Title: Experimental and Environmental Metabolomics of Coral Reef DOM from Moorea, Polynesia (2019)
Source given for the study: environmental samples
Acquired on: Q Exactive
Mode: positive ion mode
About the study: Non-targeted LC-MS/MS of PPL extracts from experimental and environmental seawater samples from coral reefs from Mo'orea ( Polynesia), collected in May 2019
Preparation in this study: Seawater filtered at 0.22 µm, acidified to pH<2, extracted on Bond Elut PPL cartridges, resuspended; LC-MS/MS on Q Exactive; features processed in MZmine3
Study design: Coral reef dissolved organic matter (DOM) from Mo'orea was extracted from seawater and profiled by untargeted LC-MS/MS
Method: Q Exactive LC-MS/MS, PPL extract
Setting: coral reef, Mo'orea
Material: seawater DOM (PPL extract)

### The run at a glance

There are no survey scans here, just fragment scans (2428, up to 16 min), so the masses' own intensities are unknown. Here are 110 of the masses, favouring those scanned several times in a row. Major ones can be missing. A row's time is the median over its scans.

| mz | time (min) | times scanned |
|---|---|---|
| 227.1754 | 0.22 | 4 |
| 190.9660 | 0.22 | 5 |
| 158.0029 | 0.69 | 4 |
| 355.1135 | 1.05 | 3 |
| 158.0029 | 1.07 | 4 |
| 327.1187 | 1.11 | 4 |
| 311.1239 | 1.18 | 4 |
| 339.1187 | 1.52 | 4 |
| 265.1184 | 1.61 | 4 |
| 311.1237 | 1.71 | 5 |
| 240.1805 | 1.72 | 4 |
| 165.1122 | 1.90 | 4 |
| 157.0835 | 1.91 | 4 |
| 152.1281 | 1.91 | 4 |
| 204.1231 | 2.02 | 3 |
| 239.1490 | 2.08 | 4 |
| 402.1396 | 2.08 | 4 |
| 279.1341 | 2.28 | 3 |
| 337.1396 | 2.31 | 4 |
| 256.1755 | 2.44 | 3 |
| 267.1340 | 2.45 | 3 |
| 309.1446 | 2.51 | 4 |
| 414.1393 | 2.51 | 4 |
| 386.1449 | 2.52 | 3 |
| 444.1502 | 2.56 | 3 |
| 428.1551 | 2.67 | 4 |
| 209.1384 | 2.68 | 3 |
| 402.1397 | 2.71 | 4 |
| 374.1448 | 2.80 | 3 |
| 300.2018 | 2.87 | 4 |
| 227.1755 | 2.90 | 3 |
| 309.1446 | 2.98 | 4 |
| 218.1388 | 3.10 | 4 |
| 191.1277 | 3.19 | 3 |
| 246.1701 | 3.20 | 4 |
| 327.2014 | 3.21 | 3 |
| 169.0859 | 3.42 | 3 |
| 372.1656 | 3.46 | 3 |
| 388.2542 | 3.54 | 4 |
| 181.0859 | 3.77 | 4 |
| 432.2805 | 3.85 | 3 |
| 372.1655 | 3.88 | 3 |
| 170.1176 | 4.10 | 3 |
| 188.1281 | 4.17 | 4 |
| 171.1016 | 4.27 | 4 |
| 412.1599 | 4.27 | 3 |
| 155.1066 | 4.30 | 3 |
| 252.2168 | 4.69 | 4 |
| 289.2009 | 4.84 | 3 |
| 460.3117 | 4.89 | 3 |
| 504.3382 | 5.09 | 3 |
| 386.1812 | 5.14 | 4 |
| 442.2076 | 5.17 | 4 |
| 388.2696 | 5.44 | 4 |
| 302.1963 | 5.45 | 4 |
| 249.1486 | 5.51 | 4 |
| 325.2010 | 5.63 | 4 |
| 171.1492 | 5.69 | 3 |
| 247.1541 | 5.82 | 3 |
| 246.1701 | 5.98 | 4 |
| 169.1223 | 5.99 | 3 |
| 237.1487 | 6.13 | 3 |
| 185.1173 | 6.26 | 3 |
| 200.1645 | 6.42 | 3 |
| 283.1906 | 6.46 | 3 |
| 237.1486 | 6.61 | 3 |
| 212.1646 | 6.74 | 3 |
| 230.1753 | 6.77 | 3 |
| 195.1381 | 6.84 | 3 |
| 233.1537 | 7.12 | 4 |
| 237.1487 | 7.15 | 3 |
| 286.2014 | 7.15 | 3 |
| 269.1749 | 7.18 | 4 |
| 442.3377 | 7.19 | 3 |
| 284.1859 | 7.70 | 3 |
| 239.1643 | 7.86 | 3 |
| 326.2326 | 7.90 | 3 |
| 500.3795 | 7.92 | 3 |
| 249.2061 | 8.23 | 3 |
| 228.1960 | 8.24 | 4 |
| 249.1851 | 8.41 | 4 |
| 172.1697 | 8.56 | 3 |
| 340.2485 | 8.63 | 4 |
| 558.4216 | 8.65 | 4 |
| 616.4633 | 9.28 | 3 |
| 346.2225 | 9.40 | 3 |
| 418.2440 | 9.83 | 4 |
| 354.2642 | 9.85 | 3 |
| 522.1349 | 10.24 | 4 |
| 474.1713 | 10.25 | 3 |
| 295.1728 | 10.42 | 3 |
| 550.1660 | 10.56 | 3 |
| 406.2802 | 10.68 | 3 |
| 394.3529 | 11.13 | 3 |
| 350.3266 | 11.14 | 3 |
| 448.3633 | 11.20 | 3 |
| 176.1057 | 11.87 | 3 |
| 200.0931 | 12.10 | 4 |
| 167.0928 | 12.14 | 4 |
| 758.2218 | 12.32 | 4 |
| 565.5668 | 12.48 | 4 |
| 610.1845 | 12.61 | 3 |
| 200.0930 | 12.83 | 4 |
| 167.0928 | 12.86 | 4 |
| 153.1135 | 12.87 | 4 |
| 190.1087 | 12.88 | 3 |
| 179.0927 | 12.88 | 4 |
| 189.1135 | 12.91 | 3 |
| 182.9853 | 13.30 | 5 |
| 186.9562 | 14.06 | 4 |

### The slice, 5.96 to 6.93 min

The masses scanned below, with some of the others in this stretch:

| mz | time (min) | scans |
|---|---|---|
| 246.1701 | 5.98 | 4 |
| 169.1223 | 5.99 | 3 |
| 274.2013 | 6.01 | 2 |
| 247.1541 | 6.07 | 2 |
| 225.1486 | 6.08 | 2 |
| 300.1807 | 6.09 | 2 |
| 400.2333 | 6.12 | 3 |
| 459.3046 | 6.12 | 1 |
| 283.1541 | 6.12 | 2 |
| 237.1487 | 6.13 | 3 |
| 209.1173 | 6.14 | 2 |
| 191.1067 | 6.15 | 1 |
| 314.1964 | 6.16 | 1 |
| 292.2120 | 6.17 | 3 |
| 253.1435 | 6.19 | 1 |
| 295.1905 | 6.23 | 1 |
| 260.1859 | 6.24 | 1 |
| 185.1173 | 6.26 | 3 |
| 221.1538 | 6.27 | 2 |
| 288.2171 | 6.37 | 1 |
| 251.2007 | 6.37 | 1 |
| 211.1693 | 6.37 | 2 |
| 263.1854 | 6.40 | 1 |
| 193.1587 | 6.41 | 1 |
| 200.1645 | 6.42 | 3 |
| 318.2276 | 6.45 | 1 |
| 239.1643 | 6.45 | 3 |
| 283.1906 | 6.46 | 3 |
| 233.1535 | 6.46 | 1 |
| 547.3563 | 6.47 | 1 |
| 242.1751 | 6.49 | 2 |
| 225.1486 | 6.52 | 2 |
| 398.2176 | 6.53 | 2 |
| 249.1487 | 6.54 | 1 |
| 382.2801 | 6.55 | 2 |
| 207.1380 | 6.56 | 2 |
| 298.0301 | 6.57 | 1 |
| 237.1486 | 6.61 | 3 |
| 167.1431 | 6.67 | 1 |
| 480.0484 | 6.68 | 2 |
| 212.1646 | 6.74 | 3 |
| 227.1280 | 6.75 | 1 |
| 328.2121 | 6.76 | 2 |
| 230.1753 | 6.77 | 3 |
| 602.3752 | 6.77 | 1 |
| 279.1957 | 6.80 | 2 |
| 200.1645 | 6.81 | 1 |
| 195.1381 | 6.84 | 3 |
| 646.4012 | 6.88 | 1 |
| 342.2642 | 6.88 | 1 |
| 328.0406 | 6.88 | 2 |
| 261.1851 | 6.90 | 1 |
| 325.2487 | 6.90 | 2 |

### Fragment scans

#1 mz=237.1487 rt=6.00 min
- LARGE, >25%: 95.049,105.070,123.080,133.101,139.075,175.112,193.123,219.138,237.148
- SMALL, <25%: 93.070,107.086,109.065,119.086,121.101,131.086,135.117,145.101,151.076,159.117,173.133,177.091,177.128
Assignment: Likely formula C14H20O3 ([M+H]+, ion C14H21O3+). Estimated probability 0.86.
Peaks:
- 93.070 C7H9+
- 95.049 C6H7O+
- 105.070 C8H9+
- 107.086 C8H11+
- 109.065 C7H9O+
- 119.086 C9H11+
- 121.101 C9H13+
- 123.080 C8H11O+
- 131.086 C10H11+
- 133.101 C10H13+
- 135.117 C10H15+
- 139.075 C8H11O2+ (loss of C6H10O)
- 145.101 C11H13+ (loss of C3H8O3)
- 151.076 C9H11O2+ (loss of C5H10O)
- 159.117 C12H15+ (loss of C2H6O3)
- 173.133 C13H17+ (loss of CH2O2 + H2O)
- 175.112 C12H15O+ (loss of C2H6O2)
- 177.091 C11H13O2+ (loss of C3H8O)
- 177.128 C12H17O+ (loss of C2H4O2)
- 193.123 C12H17O2+ (loss of C2H4O)
- 219.138 C14H19O2+ (loss of H2O)
- 237.148 C14H21O3+ (precursor)

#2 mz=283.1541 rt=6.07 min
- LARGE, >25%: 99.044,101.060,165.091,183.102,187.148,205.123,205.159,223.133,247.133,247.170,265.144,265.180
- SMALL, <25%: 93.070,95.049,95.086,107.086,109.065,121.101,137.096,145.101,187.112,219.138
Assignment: Ion formula C15H23O5+; adduct and structure open. Estimated probability 1.00.
Peaks:
- 93.070 C7H9+
- 95.049 C6H7O+
- 95.086 C7H11+
- 99.044 C5H7O2+
- 101.060 C5H9O2+
- 107.086 C8H11+
- 109.065 C7H9O+
- 121.101 C9H13+
- 137.096 C9H13O+
- 145.101 C11H13+
- 165.091 C10H13O2+
- 183.102 C10H15O3+
- 187.112 C13H15O+
- 187.148 C14H19+ (loss of CH4O5)
- 205.123 C13H17O2+ (loss of C2H6O3)
- 205.159 C14H21O+ (loss of CH2O4)
- 219.138 C14H19O2+ (loss of CH2O2 + H2O)
- 223.133 C13H19O3+ (loss of C2H4O2)
- 247.133 C15H19O3+ (loss of 2 H2O)
- 265.144 C15H21O4+ (loss of H2O)

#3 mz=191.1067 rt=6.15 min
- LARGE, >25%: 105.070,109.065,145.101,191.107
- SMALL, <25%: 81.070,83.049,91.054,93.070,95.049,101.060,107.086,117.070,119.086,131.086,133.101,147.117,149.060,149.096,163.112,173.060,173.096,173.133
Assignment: Ion formula C12H15O2+; adduct and structure open. Estimated probability 1.00.
Peaks:
- 81.070 C6H9+
- 83.049 C5H7O+
- 91.054 C7H7+
- 93.070 C7H9+ (loss of C5H6O2)
- 95.049 C6H7O+ (loss of C6H8O)
- 101.060 C5H9O2+ (loss of C7H6)
- 105.070 C8H9+ (loss of C4H6O2)
- 107.086 C8H11+ (loss of C4H4O2)
- 109.065 C7H9O+ (loss of C5H6O)
- 117.070 C9H9+ (loss of C3H6O2)
- 119.086 C9H11+ (loss of C3H4O2)
- 131.086 C10H11+ (loss of C2H4O2)
- 133.101 C10H13+ (loss of C2H2O2)
- 145.101 C11H13+ (loss of CH2O2)
- 147.117 C11H15+ (loss of CO2)
- 149.060 C9H9O2+ (loss of C3H6)
- 149.096 C10H13O+ (loss of C2H2O)
- 163.112 C11H15O+ (loss of CO)
- 173.096 C12H13O+ (loss of H2O)
- 191.107 C12H15O2+ (precursor)

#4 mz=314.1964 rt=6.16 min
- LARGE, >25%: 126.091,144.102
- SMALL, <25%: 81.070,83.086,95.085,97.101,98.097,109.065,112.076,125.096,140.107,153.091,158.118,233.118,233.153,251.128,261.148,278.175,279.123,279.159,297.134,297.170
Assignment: Ion formula C16H28NO5+; adduct and structure open. Estimated probability 0.97.
Peaks:
- 81.070 C6H9+
- 83.086 C6H11+
- 98.097 C6H12N+
- 126.091 C7H12NO+
- 140.107 C8H14NO+
- 144.102 C7H14NO2+
- 158.118 C8H16NO2+
- 278.175 C16H24NO3+ (loss of 2 H2O)
- 279.159 C16H23O4+ (loss of H2O + NH3)

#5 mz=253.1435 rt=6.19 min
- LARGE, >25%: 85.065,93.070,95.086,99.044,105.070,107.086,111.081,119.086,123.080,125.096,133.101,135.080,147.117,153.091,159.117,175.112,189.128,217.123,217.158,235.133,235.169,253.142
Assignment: Ion formula C14H21O4+; adduct and structure open. Estimated probability 1.00.
Peaks:
- 85.065 C5H9O+
- 93.070 C7H9+
- 95.086 C7H11+
- 99.044 C5H7O2+
- 105.070 C8H9+
- 107.086 C8H11+
- 111.081 C7H11O+
- 119.086 C9H11+
- 123.080 C8H11O+
- 125.096 C8H13O+
- 133.101 C10H13+
- 135.080 C9H11O+
- 147.117 C11H15+
- 153.091 C9H13O2+
- 159.117 C12H15+ (loss of C2H6O4)
- 175.112 C12H15O+ (loss of C2H6O3)
- 189.128 C13H17O+ (loss of CH2O2 + H2O)
- 217.123 C14H17O2+ (loss of 2 H2O)
- 235.133 C14H19O3+ (loss of H2O)
- 253.142 C14H21O4+ (precursor)

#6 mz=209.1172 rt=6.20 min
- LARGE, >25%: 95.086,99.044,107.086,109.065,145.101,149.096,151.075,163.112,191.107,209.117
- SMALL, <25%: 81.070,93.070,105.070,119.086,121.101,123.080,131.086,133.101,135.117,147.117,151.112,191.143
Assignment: Ion formula C12H17O3+; adduct and structure open. Estimated probability 1.00.
Peaks:
- 81.070 C6H9+
- 93.070 C7H9+
- 95.086 C7H11+
- 99.044 C5H7O2+
- 105.070 C8H9+
- 107.086 C8H11+
- 109.065 C7H9O+
- 119.086 C9H11+ (loss of C3H6O3)
- 121.101 C9H13+ (loss of C3H4O3)
- 123.080 C8H11O+ (loss of C4H6O2)
- 131.086 C10H11+ (loss of C2H6O3)
- 133.101 C10H13+ (loss of C2H4O3)
- 135.117 C10H15+ (loss of C2H2O3)
- 145.101 C11H13+ (loss of CH2O2 + H2O)
- 147.117 C11H15+ (loss of CH2O3)
- 149.096 C10H13O+ (loss of C2H4O2)
- 151.075 C9H11O2+ (loss of C3H6O)
- 151.112 C10H15O+ (loss of C2H2O2)
- 163.112 C11H15O+ (loss of CH2O2)
- 191.107 C12H15O2+ (loss of H2O)
- 209.117 C12H17O3+ (precursor)

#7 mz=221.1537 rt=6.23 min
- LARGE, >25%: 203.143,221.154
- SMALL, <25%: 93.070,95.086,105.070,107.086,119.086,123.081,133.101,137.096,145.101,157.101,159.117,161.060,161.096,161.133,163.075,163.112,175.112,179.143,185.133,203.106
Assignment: Ion formula C14H21O2+; adduct and structure open. Estimated probability 0.99.
Peaks:
- 93.070 C7H9+
- 95.086 C7H11+
- 105.070 C8H9+
- 107.086 C8H11+
- 119.086 C9H11+
- 123.081 C8H11O+ (loss of C6H10O)
- 133.101 C10H13+ (loss of C4H8O2)
- 137.096 C9H13O+ (loss of C5H8O)
- 145.101 C11H13+ (loss of C3H8O2)
- 157.101 C12H13+
- 159.117 C12H15+ (loss of C2H6O2)
- 161.096 C11H13O+ (loss of C3H8O)
- 161.133 C12H17+ (loss of C2H4O2)
- 163.075 C10H11O2+ (loss of C4H10)
- 163.112 C11H15O+ (loss of C3H6O)
- 175.112 C12H15O+ (loss of C2H6O)
- 179.143 C12H19O+ (loss of C2H2O)
- 185.133 C14H17+ (loss of 2 H2O)
- 203.143 C14H19O+ (loss of H2O)
- 221.154 C14H21O2+ (precursor)

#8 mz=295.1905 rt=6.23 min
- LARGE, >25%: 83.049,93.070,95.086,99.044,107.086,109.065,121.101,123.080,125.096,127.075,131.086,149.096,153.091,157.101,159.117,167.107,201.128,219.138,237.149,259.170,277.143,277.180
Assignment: Likely formula C17H26O4 ([M+H]+, ion C17H27O4+). Estimated probability 0.77.
Peaks:
- 83.049 C5H7O+
- 93.070 C7H9+
- 95.086 C7H11+
- 99.044 C5H7O2+
- 107.086 C8H11+
- 109.065 C7H9O+
- 121.101 C9H13+
- 123.080 C8H11O+
- 125.096 C8H13O+
- 127.075 C7H11O2+
- 131.086 C10H11+
- 149.096 C10H13O+
- 153.091 C9H13O2+
- 157.101 C12H13+
- 159.117 C12H15+
- 167.107 C10H15O2+
- 201.128 C14H17O+
- 219.138 C14H19O2+ (loss of C3H8O2)
- 237.149 C14H21O3+ (loss of C3H6O)
- 259.170 C17H23O2+ (loss of 2 H2O)
- 277.180 C17H25O3+ (loss of H2O)

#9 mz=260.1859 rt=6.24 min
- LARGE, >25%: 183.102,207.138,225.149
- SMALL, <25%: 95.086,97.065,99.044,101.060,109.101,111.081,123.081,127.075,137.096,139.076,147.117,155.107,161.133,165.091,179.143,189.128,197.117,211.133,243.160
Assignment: Ion formula C13H26NO4+; adduct and structure open. Estimated probability 1.00.
Peaks:
- 95.086 C7H11+
- 97.065 C6H9O+
- 99.044 C5H7O2+
- 101.060 C5H9O2+
- 109.101 C8H13+
- 111.081 C7H11O+
- 123.081 C8H11O+
- 127.075 C7H11O2+
- 137.096 C9H13O+
- 139.076 C8H11O2+
- 147.117 C11H15+
- 155.107 C9H15O2+
- 161.133 C12H17+
- 165.091 C10H13O2+
- 179.143 C12H19O+
- 183.102 C10H15O3+
- 189.128 C13H17O+
- 197.117 C11H17O3+
- 207.138 C13H19O2+ (loss of 2 H2O + NH3)
- 211.133 C12H19O3+
- 225.149 C13H21O3+ (loss of H2O + NH3)
- 243.160 C13H23O4+ (loss of NH3)

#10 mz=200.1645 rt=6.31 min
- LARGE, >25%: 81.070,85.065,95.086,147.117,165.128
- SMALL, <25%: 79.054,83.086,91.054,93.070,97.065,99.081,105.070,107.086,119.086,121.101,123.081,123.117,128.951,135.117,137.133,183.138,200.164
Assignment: Ion formula C11H22NO2+; adduct and structure open. Estimated probability 0.96.
Peaks:
- 79.054 C6H7+
- 81.070 C6H9+
- 83.086 C6H11+
- 85.065 C5H9O+
- 91.054 C7H7+
- 93.070 C7H9+
- 95.086 C7H11+
- 97.065 C6H9O+
- 99.081 C6H11O+
- 105.070 C8H9+
- 107.086 C8H11+
- 119.086 C9H11+
- 121.101 C9H13+
- 123.117 C9H15+ (loss of C2H7NO2)
- 137.133 C10H17+ (loss of CH5NO2)
- 147.117 C11H15+ (loss of 2 H2O + NH3)
- 165.128 C11H17O+ (loss of H2O + NH3)
- 183.138 C11H19O2+ (loss of NH3)
- 200.164 C11H22NO2+ (precursor)

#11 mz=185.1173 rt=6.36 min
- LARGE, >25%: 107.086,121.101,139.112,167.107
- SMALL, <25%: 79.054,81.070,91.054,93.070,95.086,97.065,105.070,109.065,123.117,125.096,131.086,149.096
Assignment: Ion formula C10H17O3+; adduct and structure open. Estimated probability 1.00.
Peaks:
- 81.070 C6H9+
- 93.070 C7H9+ (loss of C3H8O3)
- 95.086 C7H11+ (loss of C3H6O3)
- 97.065 C6H9O+ (loss of C4H8O2)
- 107.086 C8H11+ (loss of C2H6O3)
- 109.065 C7H9O+ (loss of C3H8O2)
- 121.101 C9H13+ (loss of CH2O2 + H2O)
- 131.086 C10H11+ (loss of 3 H2O)
- 139.112 C9H15O+ (loss of CH2O2)
- 149.096 C10H13O+ (loss of 2 H2O)
- 167.107 C10H15O2+ (loss of H2O)

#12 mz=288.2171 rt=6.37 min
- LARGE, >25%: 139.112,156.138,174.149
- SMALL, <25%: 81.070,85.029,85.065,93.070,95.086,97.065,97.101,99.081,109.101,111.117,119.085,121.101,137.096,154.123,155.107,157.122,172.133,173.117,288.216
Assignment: Ion formula C15H30NO4+; adduct and structure open. Estimated probability 0.99.
Peaks:
- 81.070 C6H9+
- 85.029 C4H5O2+
- 93.070 C7H9+
- 95.086 C7H11+
- 97.065 C6H9O+
- 97.101 C7H13+
- 109.101 C8H13+
- 121.101 C9H13+
- 137.096 C9H13O+
- 139.112 C9H15O+
- 154.123 C9H16NO+
- 155.107 C9H15O2+
- 156.138 C9H18NO+
- 157.122 C9H17O2+
- 172.133 C9H18NO2+
- 173.117 C9H17O3+
- 174.149 C9H20NO2+
- 288.216 C15H30NO4+ (precursor)

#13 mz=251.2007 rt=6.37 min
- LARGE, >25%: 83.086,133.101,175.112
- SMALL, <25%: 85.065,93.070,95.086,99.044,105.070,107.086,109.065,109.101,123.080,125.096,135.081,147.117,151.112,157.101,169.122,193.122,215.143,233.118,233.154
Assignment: Ion formula C16H27O2+; adduct and structure open. Estimated probability 0.99.
Peaks:
- 83.086 C6H11+
- 85.065 C5H9O+
- 93.070 C7H9+
- 95.086 C7H11+
- 99.044 C5H7O2+
- 105.070 C8H9+
- 107.086 C8H11+
- 109.065 C7H9O+
- 109.101 C8H13+
- 123.080 C8H11O+
- 125.096 C8H13O+
- 133.101 C10H13+
- 135.081 C9H11O+
- 147.117 C11H15+
- 151.112 C10H15O+
- 169.122 C10H17O2+ (loss of C6H10)
- 193.122 C12H17O2+ (loss of C4H10)

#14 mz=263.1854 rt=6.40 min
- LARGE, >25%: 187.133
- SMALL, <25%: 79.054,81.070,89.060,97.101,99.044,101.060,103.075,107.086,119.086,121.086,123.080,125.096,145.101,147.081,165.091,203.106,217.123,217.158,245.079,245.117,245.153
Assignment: Likely formula C13H26O5 ([M+H]+, ion C13H27O5+). Estimated probability 0.95. Class: Fatty Acyls.
Possible structures for C13H26O5 [M+H]+ (probability):
- COCCOCCOC(=O)CCCCCCCO (in silico) (0.17)
- none of these (0.83)
Peaks:
- 79.054 C6H7+
- 81.070 C6H9+
- 89.060 C4H9O2+
- 97.101 C7H13+
- 99.044 C5H7O2+
- 101.060 C5H9O2+
- 103.075 C5H11O2+
- 107.086 C8H11+
- 119.086 C9H11+
- 121.086 C5H13O3+
- 123.080 C8H11O+
- 125.096 C8H13O+
- 145.101 C11H13+
- 147.081 C10H11O+
- 165.091 C10H13O2+
- 187.133 C10H19O3+ (loss of C3H8O2)

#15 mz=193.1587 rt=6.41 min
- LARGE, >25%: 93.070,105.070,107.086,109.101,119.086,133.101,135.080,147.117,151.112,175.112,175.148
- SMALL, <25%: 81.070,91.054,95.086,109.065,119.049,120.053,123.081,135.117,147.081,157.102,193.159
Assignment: Ion formula C13H21O+; adduct and structure open. Estimated probability 1.00.
Peaks:
- 81.070 C6H9+
- 91.054 C7H7+
- 93.070 C7H9+
- 95.086 C7H11+ (loss of C6H10O)
- 105.070 C8H9+ (loss of C5H12O)
- 107.086 C8H11+ (loss of C5H10O)
- 109.065 C7H9O+ (loss of C6H12)
- 109.101 C8H13+ (loss of C5H8O)
- 119.086 C9H11+ (loss of C4H10O)
- 123.081 C8H11O+ (loss of C5H10)
- 133.101 C10H13+ (loss of C3H8O)
- 135.080 C9H11O+ (loss of C4H10)
- 135.117 C10H15+ (loss of C3H6O)
- 147.117 C11H15+ (loss of C2H6O)
- 151.112 C10H15O+ (loss of C3H6)
- 175.148 C13H19+ (loss of H2O)
- 193.159 C13H21O+ (precursor)

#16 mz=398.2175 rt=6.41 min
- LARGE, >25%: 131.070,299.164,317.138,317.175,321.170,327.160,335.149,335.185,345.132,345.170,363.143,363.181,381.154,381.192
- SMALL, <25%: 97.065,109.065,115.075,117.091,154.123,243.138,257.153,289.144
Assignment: Ion formula C20H32NO7+; adduct and structure open. Estimated probability 0.99.
Peaks:
- 97.065 C6H9O+
- 109.065 C7H9O+
- 115.075 C6H11O2+
- 117.091 C6H13O2+
- 131.070 C6H11O3+
- 154.123 C9H16NO+
- 257.153 C17H21O2+
- 289.144 C17H21O4+
- 299.164 C19H23O3+
- 317.138 C18H21O5+
- 317.175 C19H25O4+
- 321.170 C18H25O5+ (loss of C2H7NO2)
- 327.160 C20H23O4+
- 335.149 C18H23O6+
- 335.185 C19H27O5+ (loss of CH5NO2)
- 345.170 C20H25O5+ (loss of 2 H2O + NH3)
- 363.181 C20H27O6+ (loss of H2O + NH3)

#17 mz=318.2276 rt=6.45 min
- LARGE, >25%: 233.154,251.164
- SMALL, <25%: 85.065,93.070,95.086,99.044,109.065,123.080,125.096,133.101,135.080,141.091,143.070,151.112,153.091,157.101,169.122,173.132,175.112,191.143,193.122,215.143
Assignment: Likely formula C16H28O5 ([M+NH4]+, ion C16H32NO5+). Estimated probability 0.91.
Peaks:
- 85.065 C5H9O+
- 93.070 C7H9+
- 95.086 C7H11+
- 99.044 C5H7O2+
- 109.065 C7H9O+
- 123.080 C8H11O+
- 125.096 C8H13O+
- 133.101 C10H13+
- 135.080 C9H11O+
- 141.091 C8H13O2+
- 143.070 C7H11O3+
- 151.112 C10H15O+
- 153.091 C9H13O2+
- 157.101 C12H13+
- 169.122 C10H17O2+
- 173.132 C13H17+
- 191.143 C13H19O+
- 215.143 C15H19O+
- 233.154 C15H21O2+
- 251.164 C15H23O3+

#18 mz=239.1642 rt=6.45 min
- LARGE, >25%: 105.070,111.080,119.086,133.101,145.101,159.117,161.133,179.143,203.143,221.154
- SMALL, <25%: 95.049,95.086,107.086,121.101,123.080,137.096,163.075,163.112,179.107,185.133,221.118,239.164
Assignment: Likely formula C14H22O3 ([M+H]+, ion C14H23O3+). Estimated probability 0.73.
Peaks:
- 95.049 C6H7O+
- 95.086 C7H11+
- 105.070 C8H9+
- 107.086 C8H11+
- 111.080 C7H11O+
- 119.086 C9H11+
- 121.101 C9H13+
- 123.080 C8H11O+
- 133.101 C10H13+
- 137.096 C9H13O+
- 145.101 C11H13+
- 159.117 C12H15+
- 161.133 C12H17+ (loss of C2H6O3)
- 163.112 C11H15O+ (loss of C3H8O2)
- 179.107 C11H15O2+ (loss of C3H8O)
- 179.143 C12H19O+ (loss of C2H4O2)
- 185.133 C14H17+ (loss of 3 H2O)
- 203.143 C14H19O+ (loss of 2 H2O)
- 221.154 C14H21O2+ (loss of H2O)
- 239.164 C14H23O3+ (precursor)

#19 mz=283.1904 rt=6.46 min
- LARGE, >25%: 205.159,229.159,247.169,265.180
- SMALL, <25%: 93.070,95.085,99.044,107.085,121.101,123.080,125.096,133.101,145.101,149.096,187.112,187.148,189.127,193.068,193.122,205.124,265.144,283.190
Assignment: Ion formula C16H27O4+; adduct and structure open. Estimated probability 1.00.
Peaks:
- 93.070 C7H9+
- 95.085 C7H11+
- 99.044 C5H7O2+
- 107.085 C8H11+
- 121.101 C9H13+
- 123.080 C8H11O+
- 125.096 C8H13O+
- 133.101 C10H13+
- 145.101 C11H13+
- 149.096 C10H13O+
- 187.112 C13H15O+
- 187.148 C14H19+
- 189.127 C13H17O+
- 193.122 C12H17O2+ (loss of C4H10O2)
- 205.159 C14H21O+ (loss of C2H6O3)
- 229.159 C16H21O+ (loss of 3 H2O)
- 247.169 C16H23O2+ (loss of 2 H2O)
- 265.180 C16H25O3+ (loss of H2O)
- 283.190 C16H27O4+ (precursor)

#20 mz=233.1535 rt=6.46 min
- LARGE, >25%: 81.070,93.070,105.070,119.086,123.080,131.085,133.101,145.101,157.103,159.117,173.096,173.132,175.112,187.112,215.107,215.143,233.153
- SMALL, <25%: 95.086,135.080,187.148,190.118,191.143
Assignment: Ion formula C15H21O2+; adduct and structure open. Estimated probability 1.00.
Peaks:
- 81.070 C6H9+
- 93.070 C7H9+
- 95.086 C7H11+
- 105.070 C8H9+
- 119.086 C9H11+
- 123.080 C8H11O+
- 131.085 C10H11+
- 133.101 C10H13+
- 135.080 C9H11O+ (loss of C6H10O)
- 145.101 C11H13+ (loss of C4H8O2)
- 159.117 C12H15+ (loss of C3H6O2)
- 173.096 C12H13O+ (loss of C3H8O)
- 173.132 C13H17+ (loss of C2H4O2)
- 175.112 C12H15O+ (loss of C3H6O)
- 187.112 C13H15O+ (loss of C2H6O)
- 187.148 C14H19+ (loss of CH2O2)
- 191.143 C13H19O+ (loss of C2H2O)
- 215.143 C15H19O+ (loss of H2O)
- 233.153 C15H21O2+ (precursor)

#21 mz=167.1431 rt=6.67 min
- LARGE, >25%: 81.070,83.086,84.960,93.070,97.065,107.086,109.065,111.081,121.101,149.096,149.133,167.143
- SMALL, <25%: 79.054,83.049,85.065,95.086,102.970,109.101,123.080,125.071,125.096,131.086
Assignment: Ion formula C11H19O+; adduct and structure open. May be an in-source fragment. Estimated probability 1.00.
Peaks:
- 79.054 C6H7+ (loss of C5H12O)
- 81.070 C6H9+ (loss of C5H10O)
- 83.049 C5H7O+ (loss of C6H12)
- 83.086 C6H11+ (loss of C5H8O)
- 85.065 C5H9O+ (loss of C6H10)
- 93.070 C7H9+ (loss of C4H10O)
- 95.086 C7H11+ (loss of C4H8O)
- 97.065 C6H9O+ (loss of C5H10)
- 107.086 C8H11+ (loss of C3H8O)
- 109.065 C7H9O+ (loss of C4H10)
- 109.101 C8H13+ (loss of C3H6O)
- 111.081 C7H11O+ (loss of C4H8)
- 121.101 C9H13+ (loss of C2H6O)
- 123.080 C8H11O+ (loss of C3H8)
- 125.096 C8H13O+ (loss of C3H6)
- 149.133 C11H17+ (loss of H2O)
- 167.143 C11H19O+ (precursor)

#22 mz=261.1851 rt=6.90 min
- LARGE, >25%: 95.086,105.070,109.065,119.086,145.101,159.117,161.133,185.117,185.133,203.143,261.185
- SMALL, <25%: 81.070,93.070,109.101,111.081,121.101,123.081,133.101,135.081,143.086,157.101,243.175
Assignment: Ion formula C17H25O2+; adduct and structure open. Estimated probability 1.00.
Peaks:
- 81.070 C6H9+
- 93.070 C7H9+
- 95.086 C7H11+
- 105.070 C8H9+
- 109.065 C7H9O+
- 109.101 C8H13+
- 111.081 C7H11O+
- 119.086 C9H11+
- 121.101 C9H13+
- 123.081 C8H11O+
- 133.101 C10H13+
- 135.081 C9H11O+
- 143.086 C11H11+
- 145.101 C11H13+
- 157.101 C12H13+
- 159.117 C12H15+
- 161.133 C12H17+
- 185.133 C14H17+ (loss of C3H8O2)
- 203.143 C14H19O+ (loss of C3H6O)
- 243.175 C17H23O+ (loss of H2O)
- 261.185 C17H25O2+ (precursor)

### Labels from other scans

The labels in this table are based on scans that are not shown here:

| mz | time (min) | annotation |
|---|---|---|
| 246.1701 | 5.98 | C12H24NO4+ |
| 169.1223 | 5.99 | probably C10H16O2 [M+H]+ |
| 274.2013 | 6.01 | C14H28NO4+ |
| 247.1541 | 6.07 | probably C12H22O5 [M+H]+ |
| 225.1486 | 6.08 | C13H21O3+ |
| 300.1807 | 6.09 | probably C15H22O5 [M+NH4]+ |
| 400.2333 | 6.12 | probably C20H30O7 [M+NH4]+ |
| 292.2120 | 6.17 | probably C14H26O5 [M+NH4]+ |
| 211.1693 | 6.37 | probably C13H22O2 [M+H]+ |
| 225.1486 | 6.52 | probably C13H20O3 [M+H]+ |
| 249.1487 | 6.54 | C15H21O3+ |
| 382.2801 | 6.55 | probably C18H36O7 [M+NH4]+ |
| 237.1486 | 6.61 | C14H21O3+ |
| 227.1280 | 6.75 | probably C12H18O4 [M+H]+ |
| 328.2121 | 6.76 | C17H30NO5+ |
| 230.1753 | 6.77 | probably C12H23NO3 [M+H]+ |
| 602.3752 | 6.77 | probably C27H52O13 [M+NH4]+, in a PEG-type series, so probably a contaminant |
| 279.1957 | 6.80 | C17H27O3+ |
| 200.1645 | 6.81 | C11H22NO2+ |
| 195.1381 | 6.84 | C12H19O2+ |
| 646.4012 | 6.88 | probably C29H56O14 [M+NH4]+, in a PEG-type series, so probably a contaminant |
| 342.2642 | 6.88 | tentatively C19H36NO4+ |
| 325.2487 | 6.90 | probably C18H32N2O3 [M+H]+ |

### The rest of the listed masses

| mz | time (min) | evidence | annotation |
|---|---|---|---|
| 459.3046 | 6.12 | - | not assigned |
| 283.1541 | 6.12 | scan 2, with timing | probably [M+H]+ of the molecule that gives 300.1807 (C15H22O5) |
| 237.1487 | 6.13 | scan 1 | probably C14H20O3 [M+H]+ |
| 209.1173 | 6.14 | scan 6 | C12H17O3+ |
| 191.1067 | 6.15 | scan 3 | C12H15O2+ |
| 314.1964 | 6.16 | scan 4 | C16H28NO5+ |
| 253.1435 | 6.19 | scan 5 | C14H21O4+ |
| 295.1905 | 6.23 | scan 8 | probably C17H26O4 [M+H]+ |
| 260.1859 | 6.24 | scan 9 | C13H26NO4+ |
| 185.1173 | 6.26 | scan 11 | C10H17O3+ |
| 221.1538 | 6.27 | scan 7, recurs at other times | C14H21O2+ (perhaps background, or a peak's tail) |
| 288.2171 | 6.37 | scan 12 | C15H30NO4+ |
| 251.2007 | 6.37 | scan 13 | C16H27O2+ |
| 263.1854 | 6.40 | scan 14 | probably C13H26O5 [M+H]+ |
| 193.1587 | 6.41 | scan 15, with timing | probably [M+H-H2O]+ of the molecule that gives 211.1693 (C13H22O2) |
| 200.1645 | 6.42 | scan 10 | C11H22NO2+ |
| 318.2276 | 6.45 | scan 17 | probably C16H28O5 [M+NH4]+ |
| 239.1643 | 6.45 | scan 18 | probably C14H22O3 [M+H]+ |
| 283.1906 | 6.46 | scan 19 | C16H27O4+ |
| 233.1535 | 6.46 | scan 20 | C15H21O2+ |
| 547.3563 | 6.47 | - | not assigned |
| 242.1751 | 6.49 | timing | probably [M+NH4]+ of the molecule that gives 225.1486 (C13H20O3) |
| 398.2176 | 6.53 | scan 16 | C20H32NO7+ |
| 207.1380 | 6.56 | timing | probably [M+H-H2O]+ of the molecule that gives 225.1486 (C13H20O3) |
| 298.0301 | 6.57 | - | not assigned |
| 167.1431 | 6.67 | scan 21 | C11H19O+ |
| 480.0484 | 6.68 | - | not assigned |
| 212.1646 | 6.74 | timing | probably [M+H-H2O]+ of the molecule that gives 230.1753 (C12H23NO3) |
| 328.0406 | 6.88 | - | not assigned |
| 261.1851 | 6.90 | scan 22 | C17H25O2+ |

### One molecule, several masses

- At 6.09 min, 2 masses probably come from one molecule, C15H22O5: 300.1807 [M+NH4]+ and 283.1541 [M+H]+.
- At 6.37 min, 2 masses probably come from one molecule, C13H22O2: 211.1693 [M+H]+ and 193.1587 [M+H-H2O]+.
- At 6.52 min, 3 masses probably come from one molecule, C13H20O3: 225.1486 [M+H]+, 242.1751 [M+NH4]+ and 207.1380 [M+H-H2O]+.
- At 6.77 min, 2 masses probably come from one molecule, C12H23NO3: 230.1753 [M+H]+ and 212.1646 [M+H-H2O]+.